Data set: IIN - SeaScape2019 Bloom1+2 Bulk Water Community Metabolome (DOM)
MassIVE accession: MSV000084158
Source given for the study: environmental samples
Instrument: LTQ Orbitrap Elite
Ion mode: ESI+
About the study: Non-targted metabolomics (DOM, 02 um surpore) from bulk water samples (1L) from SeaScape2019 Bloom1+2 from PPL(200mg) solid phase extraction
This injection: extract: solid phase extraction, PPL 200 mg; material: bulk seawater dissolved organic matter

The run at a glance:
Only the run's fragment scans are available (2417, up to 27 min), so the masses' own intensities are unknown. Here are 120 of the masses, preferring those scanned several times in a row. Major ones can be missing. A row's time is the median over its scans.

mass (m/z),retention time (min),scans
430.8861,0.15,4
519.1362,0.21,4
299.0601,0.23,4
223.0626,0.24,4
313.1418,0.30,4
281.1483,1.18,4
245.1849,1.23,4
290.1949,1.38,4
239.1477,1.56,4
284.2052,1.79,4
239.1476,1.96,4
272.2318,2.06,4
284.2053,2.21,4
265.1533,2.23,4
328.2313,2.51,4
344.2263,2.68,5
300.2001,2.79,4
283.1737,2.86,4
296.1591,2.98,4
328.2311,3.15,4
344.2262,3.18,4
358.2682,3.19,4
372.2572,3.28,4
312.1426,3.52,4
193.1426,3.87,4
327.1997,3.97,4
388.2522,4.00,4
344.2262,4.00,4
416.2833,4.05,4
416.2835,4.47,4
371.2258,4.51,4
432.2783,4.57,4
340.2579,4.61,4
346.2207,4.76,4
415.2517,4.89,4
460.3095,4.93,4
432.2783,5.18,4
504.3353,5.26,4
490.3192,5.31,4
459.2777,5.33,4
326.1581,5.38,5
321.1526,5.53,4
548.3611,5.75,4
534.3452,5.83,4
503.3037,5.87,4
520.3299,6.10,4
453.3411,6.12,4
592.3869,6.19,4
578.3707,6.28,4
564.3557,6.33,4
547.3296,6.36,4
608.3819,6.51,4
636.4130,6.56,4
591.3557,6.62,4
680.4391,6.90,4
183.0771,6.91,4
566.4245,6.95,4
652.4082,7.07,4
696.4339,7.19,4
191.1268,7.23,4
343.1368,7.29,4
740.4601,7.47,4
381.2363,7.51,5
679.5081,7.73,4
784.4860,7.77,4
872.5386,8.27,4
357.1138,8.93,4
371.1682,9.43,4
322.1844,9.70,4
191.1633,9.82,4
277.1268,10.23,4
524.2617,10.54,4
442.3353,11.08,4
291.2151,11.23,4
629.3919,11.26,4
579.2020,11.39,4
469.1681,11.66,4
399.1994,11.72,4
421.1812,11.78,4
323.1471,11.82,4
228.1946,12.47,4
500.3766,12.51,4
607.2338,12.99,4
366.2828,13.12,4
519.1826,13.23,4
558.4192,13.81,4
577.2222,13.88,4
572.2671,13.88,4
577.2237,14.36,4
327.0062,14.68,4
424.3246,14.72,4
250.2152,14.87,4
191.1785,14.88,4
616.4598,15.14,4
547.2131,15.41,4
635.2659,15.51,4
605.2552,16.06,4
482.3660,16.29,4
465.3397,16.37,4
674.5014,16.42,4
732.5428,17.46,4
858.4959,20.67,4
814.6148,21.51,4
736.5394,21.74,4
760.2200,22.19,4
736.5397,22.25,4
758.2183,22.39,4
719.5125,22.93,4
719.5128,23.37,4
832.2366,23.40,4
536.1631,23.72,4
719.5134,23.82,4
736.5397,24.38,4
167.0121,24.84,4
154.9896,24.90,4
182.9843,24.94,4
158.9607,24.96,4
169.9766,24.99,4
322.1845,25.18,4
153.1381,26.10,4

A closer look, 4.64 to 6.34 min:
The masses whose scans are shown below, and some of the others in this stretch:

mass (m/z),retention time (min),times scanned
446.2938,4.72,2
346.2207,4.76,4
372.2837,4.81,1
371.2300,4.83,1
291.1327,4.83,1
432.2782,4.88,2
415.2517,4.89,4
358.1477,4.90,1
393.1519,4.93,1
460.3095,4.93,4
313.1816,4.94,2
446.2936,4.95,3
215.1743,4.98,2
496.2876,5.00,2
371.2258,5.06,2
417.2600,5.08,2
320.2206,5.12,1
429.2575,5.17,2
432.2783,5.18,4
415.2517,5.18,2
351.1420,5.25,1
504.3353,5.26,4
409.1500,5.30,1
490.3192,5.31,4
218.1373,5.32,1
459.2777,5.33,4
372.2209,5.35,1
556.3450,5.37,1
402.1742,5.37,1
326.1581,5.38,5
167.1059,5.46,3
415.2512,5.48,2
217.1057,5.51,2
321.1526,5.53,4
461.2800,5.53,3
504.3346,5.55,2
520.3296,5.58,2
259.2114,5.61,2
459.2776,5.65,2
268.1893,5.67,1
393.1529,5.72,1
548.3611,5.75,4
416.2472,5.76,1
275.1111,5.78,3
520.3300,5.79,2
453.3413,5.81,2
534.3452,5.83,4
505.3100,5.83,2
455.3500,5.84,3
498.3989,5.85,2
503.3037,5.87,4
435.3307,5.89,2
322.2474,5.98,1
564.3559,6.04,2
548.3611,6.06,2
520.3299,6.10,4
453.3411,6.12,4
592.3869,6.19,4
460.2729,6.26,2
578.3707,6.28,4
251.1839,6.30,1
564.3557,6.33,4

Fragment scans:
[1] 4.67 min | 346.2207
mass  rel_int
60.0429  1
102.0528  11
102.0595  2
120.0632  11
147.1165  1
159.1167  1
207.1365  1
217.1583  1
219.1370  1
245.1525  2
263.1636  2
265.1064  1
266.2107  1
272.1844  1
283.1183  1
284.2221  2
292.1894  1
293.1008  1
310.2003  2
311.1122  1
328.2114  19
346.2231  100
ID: Ion C17H32NO6+, likely [M+H]+ of C17H31NO6; structure open.

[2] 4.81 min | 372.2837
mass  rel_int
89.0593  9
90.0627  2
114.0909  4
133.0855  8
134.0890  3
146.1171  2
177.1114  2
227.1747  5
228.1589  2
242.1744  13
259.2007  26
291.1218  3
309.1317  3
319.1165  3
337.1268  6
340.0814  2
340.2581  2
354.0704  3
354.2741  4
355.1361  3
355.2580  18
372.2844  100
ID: Ion C19H38N3O4+, likely [M+H]+ of C19H37N3O4; structure open. Confidence 0.90.
Candidates for C19H37N3O4 [M+H]+, with the chance of each:
- COC(=O)CCCCCNC(=O)CCCCCNC(=O)CCCCCN (in silico): 0.17
- other: 0.83
Peak assignments:
- 372.2844 C19H38N3O4+ (precursor)
- 355.2580 C19H35N2O4+
- 354.2741 C19H36N3O3+
- 340.2581 C18H34N3O3+
- 259.2007 C13H27N2O3+
- 242.1744 C13H24NO3+
- 228.1589 C12H22NO3+
- 227.1747 C12H23N2O2+
- 146.1171 C7H16NO2+
- 114.0909 C6H12NO+

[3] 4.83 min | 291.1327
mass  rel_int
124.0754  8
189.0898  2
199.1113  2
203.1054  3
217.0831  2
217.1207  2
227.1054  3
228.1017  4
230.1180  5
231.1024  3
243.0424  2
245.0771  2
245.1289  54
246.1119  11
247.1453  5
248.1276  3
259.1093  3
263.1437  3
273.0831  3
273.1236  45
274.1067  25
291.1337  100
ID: Composition C15H19N2O4+; not identified further.

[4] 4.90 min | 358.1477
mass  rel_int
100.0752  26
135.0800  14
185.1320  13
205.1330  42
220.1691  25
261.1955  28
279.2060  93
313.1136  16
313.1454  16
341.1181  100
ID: Low-mass fragments fit 135.0800 C9H11O+, 100.0752 C5H10NO+.

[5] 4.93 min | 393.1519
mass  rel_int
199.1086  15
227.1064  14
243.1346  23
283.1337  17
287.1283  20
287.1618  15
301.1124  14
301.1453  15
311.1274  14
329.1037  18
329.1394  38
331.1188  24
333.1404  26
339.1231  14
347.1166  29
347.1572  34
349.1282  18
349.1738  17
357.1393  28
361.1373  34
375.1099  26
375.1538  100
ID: Tentative composition C20H25O8+. This spectrum alone may not be enough to confirm it.

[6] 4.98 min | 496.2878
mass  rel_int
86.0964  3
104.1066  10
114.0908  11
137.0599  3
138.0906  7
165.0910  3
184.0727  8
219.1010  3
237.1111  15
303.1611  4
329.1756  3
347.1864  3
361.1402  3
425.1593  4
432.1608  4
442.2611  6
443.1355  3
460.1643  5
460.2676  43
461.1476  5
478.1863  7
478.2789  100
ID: Composition C26H42NO8+; not identified further. Confidence 0.99.
Peak assignments:
- 478.2789 C26H40NO7+
- 460.2676 C26H38NO6+
- 237.1111 C13H17O4+
- 138.0906 C8H12NO+
- 114.0908 C6H12NO+
- 104.1066 C5H14NO+

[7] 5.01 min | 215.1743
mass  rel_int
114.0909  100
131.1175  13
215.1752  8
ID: Ion C11H23N2O2+, likely [M+H]+ of C11H22N2O2; structure open. Confidence 0.99.
Candidates for C11H22N2O2 [M+H]+, with the chance of each:
- 6-(pentanoylamino)hexanamide, CCCCC(=O)NCCCCCC(N)=O: 0.43
- other: 0.57
Peak assignments:
- 215.1752 C11H23N2O2+ (precursor)
- 131.1175 C6H15N2O+
- 114.0909 C6H12NO+

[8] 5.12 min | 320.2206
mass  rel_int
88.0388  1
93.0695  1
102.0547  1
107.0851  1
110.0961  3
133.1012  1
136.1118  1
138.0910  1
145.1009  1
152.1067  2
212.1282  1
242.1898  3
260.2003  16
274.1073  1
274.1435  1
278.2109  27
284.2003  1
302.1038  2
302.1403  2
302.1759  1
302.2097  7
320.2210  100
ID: Composition C19H30NO3+; not identified further. Confidence 1.00.
Peak assignments:
- 320.2210 C19H30NO3+ (precursor)
- 302.2097 C19H28NO2+
- 284.2003 C19H26NO+
- 278.2109 C17H28NO2+
- 260.2003 C17H26NO+
- 242.1898 C17H24N+
- 152.1067 C9H14NO+
- 136.1118 C9H14N+
- 110.0961 C7H12N+

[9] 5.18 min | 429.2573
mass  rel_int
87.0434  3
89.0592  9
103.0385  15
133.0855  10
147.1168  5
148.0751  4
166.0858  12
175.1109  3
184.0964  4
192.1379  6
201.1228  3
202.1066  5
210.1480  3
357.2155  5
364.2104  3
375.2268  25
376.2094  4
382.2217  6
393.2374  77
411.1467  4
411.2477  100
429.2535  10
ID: Ion C21H37N2O7+, likely [M+H]+ of C21H36N2O7; structure open. Confidence 0.92.
Peak assignments:
- 429.2535 C21H37N2O7+ (precursor)
- 411.2477 C21H35N2O6+
- 393.2374 C21H33N2O5+
- 382.2217 C20H32NO6+
- 376.2094 C21H30NO5+
- 375.2268 C21H31N2O4+
- 357.2155 C21H29N2O3+
- 202.1066 C9H16NO4+
- 192.1379 C12H18NO+
- 184.0964 C9H14NO3+
- 166.0858 C9H12NO2+
- 148.0751 C9H10NO+
- 147.1168 C11H15+
- 133.0855 C6H13O3+
- 103.0385 C4H7O3+
- 89.0592 C4H9O2+

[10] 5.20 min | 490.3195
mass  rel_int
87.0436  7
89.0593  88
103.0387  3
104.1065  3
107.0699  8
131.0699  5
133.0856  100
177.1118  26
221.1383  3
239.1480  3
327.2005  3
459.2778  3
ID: Ion C21H48NO11+, likely [M+NH4]+ of C21H44O11; structure open. Confidence 0.97. Likely class: Organooxygen compounds.
Peak assignments:
- 177.1118 C8H17O4+
- 133.0856 C6H13O3+
- 131.0699 C6H11O3+
- 107.0699 C4H11O3+
- 89.0593 C4H9O2+
- 87.0436 C4H7O2+

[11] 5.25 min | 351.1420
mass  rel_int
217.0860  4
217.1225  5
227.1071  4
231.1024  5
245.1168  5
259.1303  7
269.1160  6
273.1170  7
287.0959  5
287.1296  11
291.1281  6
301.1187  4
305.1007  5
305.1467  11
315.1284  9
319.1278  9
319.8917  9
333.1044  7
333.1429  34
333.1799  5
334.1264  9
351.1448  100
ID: Likely calcium adduct ion: CaC13H26N3O4Na+. Confidence 0.57.

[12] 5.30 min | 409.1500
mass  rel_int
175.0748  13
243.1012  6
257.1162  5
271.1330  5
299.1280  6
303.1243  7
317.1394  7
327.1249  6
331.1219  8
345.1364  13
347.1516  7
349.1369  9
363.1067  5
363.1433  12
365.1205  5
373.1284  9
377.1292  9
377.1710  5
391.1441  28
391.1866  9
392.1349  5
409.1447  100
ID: No annotation.

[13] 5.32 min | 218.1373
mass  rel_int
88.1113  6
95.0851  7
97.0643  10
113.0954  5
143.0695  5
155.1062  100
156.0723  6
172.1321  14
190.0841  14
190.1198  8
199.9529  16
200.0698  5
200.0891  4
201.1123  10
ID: Composition C10H20NO4+; not identified further. Confidence 0.99.
Peak assignments:
- 201.1123 C10H17O4+
- 172.1321 C9H18NO2+
- 155.1062 C9H15O2+
- 143.0695 C7H11O3+
- 113.0954 C7H13O+
- 97.0643 C6H9O+
- 95.0851 C7H11+
- 88.1113 C5H14N+

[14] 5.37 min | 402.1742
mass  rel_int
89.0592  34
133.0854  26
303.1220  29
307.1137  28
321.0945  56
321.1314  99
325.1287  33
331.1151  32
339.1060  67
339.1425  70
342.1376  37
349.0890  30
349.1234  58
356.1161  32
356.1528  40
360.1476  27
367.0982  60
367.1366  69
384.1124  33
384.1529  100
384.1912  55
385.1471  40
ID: Tentative composition C18H28NO9+.

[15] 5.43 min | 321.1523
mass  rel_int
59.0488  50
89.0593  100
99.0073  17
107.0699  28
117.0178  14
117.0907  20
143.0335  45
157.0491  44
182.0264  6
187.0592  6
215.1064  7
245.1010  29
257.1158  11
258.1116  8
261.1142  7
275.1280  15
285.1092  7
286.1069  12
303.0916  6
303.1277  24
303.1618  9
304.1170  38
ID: Ion C14H25O8+, likely [M+H]+ of C14H24O8; structure open. Confidence 0.93.
Candidates for C14H24O8 [M+H]+, with the chance of each:
- bis[2-(2-methoxyethoxy)ethyl] (Z)-but-2-enedioate, COCCOCCOC(=O)C=CC(=O)OCCOCCOC: 0.18
- other: 0.82
Peak assignments:
- 245.1010 C11H17O6+
- 187.0592 C8H11O5+
- 157.0491 C7H9O4+
- 143.0335 C6H7O4+
- 117.0907 C6H13O2+
- 117.0178 C4H5O4+
- 107.0699 C4H11O3+
- 99.0073 C4H3O3+
- 89.0593 C4H9O2+
- 59.0488 C3H7O+

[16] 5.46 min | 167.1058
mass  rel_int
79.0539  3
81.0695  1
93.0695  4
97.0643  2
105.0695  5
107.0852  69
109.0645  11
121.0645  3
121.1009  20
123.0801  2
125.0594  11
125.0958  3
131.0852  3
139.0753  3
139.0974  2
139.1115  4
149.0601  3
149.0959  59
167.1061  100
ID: Composition C10H15O2+; not identified further. Confidence 1.00.
Peak assignments:
- 167.1061 C10H15O2+ (precursor)
- 149.0959 C10H13O+
- 139.1115 C9H15O+
- 139.0753 C8H11O2+
- 131.0852 C10H11+
- 125.0958 C8H13O+
- 125.0594 C7H9O2+
- 121.1009 C9H13+
- 109.0645 C7H9O+
- 107.0852 C8H11+
- 105.0695 C8H9+
- 93.0695 C7H9+

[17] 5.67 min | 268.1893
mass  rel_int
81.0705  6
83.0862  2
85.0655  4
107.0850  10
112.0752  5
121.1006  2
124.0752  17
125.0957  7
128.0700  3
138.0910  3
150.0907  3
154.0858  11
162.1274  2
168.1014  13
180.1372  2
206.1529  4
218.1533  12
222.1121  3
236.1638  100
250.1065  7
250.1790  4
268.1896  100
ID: Composition C15H26NO3+; not identified further. Confidence 1.00.
Peak assignments:
- 268.1896 C15H26NO3+ (precursor)
- 250.1790 C15H24NO2+
- 236.1638 C14H22NO2+
- 218.1533 C14H20NO+
- 168.1014 C9H14NO2+
- 154.0858 C8H12NO2+
- 125.0957 C8H13O+
- 124.0752 C7H10NO+
- 112.0752 C6H10NO+
- 107.0850 C8H11+
- 81.0705 C6H9+

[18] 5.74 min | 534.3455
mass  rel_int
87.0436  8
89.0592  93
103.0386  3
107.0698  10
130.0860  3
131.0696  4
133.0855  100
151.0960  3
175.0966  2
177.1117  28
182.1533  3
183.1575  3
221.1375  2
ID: Ion C23H52NO12+, likely [M+NH4]+ of C23H48O12; structure open. Confidence 0.94.
Candidates for C23H48O12 [M+NH4]+, with the chance of each:
- COCCOCCOCCOCCOCCOCCOCCOCCOCCOCCOCCO: 0.17
- CC(O)COCCOCCOCCOCCOCCOCCOCCOCCOCCOCCO: 0.08
- other: 0.75
Peak assignments:
- 177.1117 C8H17O4+
- 133.0855 C6H13O3+
- 107.0698 C4H11O3+
- 89.0592 C4H9O2+
- 87.0436 C4H7O2+

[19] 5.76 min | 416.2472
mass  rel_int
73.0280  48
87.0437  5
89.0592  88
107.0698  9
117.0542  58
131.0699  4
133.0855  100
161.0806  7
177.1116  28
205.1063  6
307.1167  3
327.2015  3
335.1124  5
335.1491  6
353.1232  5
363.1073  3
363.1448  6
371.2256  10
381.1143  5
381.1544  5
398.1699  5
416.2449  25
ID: Ion C17H38NO10+, likely [M+NH4]+ of C17H34O10; structure open. Confidence 0.94.
Candidates for C17H34O10 [M+NH4]+, with the chance of each:
- COC(=O)COCCOCCOCCOCCOCCOCCOCCO: 0.21
- O=COCCOCCOCCOCCOCCOCCOCCOCCO (in silico): 0.10
- O=C(O)CCOCCOCCOCCOCCOCCOCCOCCO: 0.05
- other: 0.64
Peak assignments:
- 416.2449 C17H38NO10+ (precursor)
- 371.2256 C16H35O9+
- 205.1063 C9H17O5+
- 177.1116 C8H17O4+
- 161.0806 C7H13O4+
- 133.0855 C6H13O3+
- 131.0699 C6H11O3+
- 117.0542 C5H9O3+
- 107.0698 C4H11O3+
- 89.0592 C4H9O2+
- 87.0437 C4H7O2+
- 73.0280 C3H5O2+

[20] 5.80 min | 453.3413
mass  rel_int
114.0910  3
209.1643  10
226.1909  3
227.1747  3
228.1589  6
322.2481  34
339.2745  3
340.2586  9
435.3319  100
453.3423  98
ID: Composition C24H45N4O4+; not identified further. Confidence 0.98.
Peak assignments:
- 453.3423 C24H45N4O4+ (precursor)
- 435.3319 C24H43N4O3+
- 340.2586 C18H34N3O3+
- 322.2481 C18H32N3O2+
- 228.1589 C12H22NO3+
- 209.1643 C12H21N2O+

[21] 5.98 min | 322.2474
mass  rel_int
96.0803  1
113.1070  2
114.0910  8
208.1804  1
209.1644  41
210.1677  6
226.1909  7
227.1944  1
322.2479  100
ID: Tentative composition C18H32N3O2+. Confidence 0.83.
Peak assignments:
- 322.2479 C18H32N3O2+ (precursor)
- 226.1909 C12H24N3O+
- 209.1644 C12H21N2O+
- 114.0910 C6H12NO+
- 113.1070 C6H13N2+

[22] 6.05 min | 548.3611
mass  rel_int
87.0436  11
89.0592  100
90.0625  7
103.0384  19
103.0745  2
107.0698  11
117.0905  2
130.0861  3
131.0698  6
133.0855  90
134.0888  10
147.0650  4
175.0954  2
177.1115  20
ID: Ion C24H54NO12+, likely [M+NH4]+ of C24H50O12; structure open. Confidence 0.94.
Candidates for C24H50O12 [M+NH4]+, with the chance of each:
- CCOCCOCCOCCOCCOCCOCCOCCOCCOCCOCCOCCO (in silico): 0.13
- other: 0.87
Peak assignments:
- 177.1115 C8H17O4+
- 147.0650 C6H11O4+
- 133.0855 C6H13O3+
- 131.0698 C6H11O3+
- 107.0698 C4H11O3+
- 103.0384 C4H7O3+
- 89.0592 C4H9O2+
- 87.0436 C4H7O2+

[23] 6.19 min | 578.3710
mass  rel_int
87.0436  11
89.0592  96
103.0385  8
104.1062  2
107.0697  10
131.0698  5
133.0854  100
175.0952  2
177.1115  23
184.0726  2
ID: Ion C25H56NO13+, likely [M+NH4]+ of C25H52O13; structure open. Confidence 0.95.
Candidates for C25H52O13 [M+NH4]+, with the chance of each:
- COCCOCCOCCOCCOCCOCCOCCOCCOCCOCCOCCOCCO: 0.19
- CC(O)COCCOCCOCCOCCOCCOCCOCCOCCOCCOCCOCCO: 0.11
- other: 0.70
Peak assignments:
- 177.1115 C8H17O4+
- 133.0854 C6H13O3+
- 131.0698 C6H11O3+
- 107.0697 C4H11O3+
- 103.0385 C4H7O3+
- 89.0592 C4H9O2+
- 87.0436 C4H7O2+

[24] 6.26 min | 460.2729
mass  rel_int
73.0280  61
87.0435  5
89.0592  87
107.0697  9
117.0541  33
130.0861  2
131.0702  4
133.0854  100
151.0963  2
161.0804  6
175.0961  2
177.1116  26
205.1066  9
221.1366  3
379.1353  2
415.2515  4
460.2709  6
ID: Ion C19H42NO11+, likely [M+NH4]+ of C19H38O11; structure open. Confidence 0.94.
Candidates for C19H38O11 [M+NH4]+, with the chance of each:
- O=COCCOCCOCCOCCOCCOCCOCCOCCOCCO (in silico): 0.21
- other: 0.79
Peak assignments:
- 460.2709 C19H42NO11+ (precursor)
- 205.1066 C9H17O5+
- 177.1116 C8H17O4+
- 161.0804 C7H13O4+
- 133.0854 C6H13O3+
- 117.0541 C5H9O3+
- 107.0697 C4H11O3+
- 89.0592 C4H9O2+
- 87.0435 C4H7O2+
- 73.0280 C3H5O2+

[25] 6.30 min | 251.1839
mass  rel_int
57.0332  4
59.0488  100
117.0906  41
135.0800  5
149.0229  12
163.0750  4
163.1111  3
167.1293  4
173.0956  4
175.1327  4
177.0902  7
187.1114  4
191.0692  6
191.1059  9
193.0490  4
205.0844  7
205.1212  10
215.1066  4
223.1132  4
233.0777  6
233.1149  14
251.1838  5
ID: Ion C12H27O5+, likely [M+H]+ of C12H26O5; structure open. Confidence 0.98.
Candidates for C12H26O5 [M+H]+, with the chance of each:
- Tetrapropylene glycol, CC(O)COC(C)COC(C)COC(C)CO: 0.47
- CC(O)COC(C)COCC(C)OCC(C)O: 0.05
- other: 0.48
Peak assignments:
- 251.1838 C12H27O5+ (precursor)
- 135.0800 C9H11O+
- 117.0906 C6H13O2+
- 59.0488 C3H7O+
- 57.0332 C3H5O+

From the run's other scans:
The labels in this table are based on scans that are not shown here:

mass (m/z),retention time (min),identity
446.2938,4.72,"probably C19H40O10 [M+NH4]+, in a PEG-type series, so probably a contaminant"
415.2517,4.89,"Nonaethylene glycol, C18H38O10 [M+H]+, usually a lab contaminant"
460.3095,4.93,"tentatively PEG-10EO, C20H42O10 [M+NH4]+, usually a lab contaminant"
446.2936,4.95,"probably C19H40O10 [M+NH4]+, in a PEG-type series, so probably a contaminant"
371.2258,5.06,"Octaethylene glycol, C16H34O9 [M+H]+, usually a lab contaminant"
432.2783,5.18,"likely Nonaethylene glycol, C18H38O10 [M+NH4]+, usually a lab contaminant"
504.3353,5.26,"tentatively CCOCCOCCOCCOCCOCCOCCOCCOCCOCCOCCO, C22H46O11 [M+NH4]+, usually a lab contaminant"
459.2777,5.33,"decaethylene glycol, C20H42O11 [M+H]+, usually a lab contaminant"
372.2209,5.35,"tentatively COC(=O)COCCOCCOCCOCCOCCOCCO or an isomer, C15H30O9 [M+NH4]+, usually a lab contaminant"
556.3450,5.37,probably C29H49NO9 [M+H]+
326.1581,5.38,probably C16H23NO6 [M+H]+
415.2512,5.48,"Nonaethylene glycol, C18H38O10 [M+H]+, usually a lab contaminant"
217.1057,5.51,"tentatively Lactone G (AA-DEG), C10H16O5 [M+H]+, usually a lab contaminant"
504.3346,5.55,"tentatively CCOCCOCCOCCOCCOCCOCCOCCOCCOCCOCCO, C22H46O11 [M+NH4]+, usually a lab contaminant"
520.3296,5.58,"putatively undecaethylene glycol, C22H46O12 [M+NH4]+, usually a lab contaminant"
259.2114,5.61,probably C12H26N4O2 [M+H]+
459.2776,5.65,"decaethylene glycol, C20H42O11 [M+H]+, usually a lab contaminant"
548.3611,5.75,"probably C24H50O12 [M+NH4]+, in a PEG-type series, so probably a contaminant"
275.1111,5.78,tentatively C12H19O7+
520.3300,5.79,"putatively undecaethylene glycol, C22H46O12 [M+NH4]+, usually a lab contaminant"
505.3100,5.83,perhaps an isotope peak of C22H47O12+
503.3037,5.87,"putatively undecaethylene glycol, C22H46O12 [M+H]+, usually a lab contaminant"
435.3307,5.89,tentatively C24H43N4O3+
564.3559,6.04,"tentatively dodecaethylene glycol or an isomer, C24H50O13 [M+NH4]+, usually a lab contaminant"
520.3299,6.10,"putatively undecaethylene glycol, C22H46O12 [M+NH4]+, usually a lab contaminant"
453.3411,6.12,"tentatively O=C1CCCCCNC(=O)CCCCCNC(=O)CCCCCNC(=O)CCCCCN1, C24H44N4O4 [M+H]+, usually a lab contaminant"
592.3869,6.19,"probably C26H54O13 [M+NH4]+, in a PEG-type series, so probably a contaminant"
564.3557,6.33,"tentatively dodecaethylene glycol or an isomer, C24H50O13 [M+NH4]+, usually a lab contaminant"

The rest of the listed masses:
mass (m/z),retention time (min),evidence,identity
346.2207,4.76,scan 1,probably C17H31NO6 [M+H]+
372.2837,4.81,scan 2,probably C19H37N3O4 [M+H]+
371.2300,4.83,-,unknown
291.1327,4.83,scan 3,probably C15H19N2O4+
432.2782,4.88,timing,"probably [M+NH4]+ of the molecule that gives 415.2517 (Nonaethylene glycol), usually a lab contaminant"
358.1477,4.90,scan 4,unknown
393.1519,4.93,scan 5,tentatively C20H25O8+
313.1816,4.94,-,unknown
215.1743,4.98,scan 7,probably C11H22N2O2 [M+H]+
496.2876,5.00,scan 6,C26H42NO8+
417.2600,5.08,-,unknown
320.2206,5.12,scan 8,C19H30NO3+
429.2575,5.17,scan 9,probably C21H36N2O7 [M+H]+
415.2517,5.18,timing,"probably [M+H]+ of the molecule that gives 432.2783 (likely Nonaethylene glycol), usually a lab contaminant"
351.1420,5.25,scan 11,probably a calcium adduct ion
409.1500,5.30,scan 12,unknown
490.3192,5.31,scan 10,"probably C21H44O11 [M+NH4]+, in a PEG-type series, so probably a contaminant"
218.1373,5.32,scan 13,C10H20NO4+
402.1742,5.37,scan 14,tentatively C18H28NO9+
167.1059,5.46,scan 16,C10H15O2+
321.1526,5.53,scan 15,probably C14H24O8 [M+H]+
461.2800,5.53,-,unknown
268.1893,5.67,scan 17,C15H26NO3+
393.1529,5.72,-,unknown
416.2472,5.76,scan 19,"probably C17H34O10 [M+NH4]+, in a PEG-type series, so probably a contaminant"
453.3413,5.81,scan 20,C24H45N4O4+
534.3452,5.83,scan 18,"probably C23H48O12 [M+NH4]+, in a PEG-type series, so probably a contaminant"
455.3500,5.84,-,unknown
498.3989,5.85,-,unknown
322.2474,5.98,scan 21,tentatively C18H32N3O2+
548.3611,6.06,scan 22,"probably C24H50O12 [M+NH4]+, in a PEG-type series, so probably a contaminant"
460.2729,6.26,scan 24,"probably C19H38O11 [M+NH4]+, in a PEG-type series, so probably a contaminant"
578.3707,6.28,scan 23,"probably C25H52O13 [M+NH4]+, in a PEG-type series, so probably a contaminant"
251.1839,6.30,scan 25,probably C12H26O5 [M+H]+

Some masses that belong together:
- At 4.89 min, 2 masses probably come from one molecule, Nonaethylene glycol (C18H38O10), usually a lab contaminant: 415.2517 [M+H]+ and 432.2782 [M+NH4]+.
- At 5.18 min, 2 masses probably come from one molecule, likely Nonaethylene glycol (C18H38O10), usually a lab contaminant: 432.2783 [M+NH4]+ and 415.2517 [M+H]+.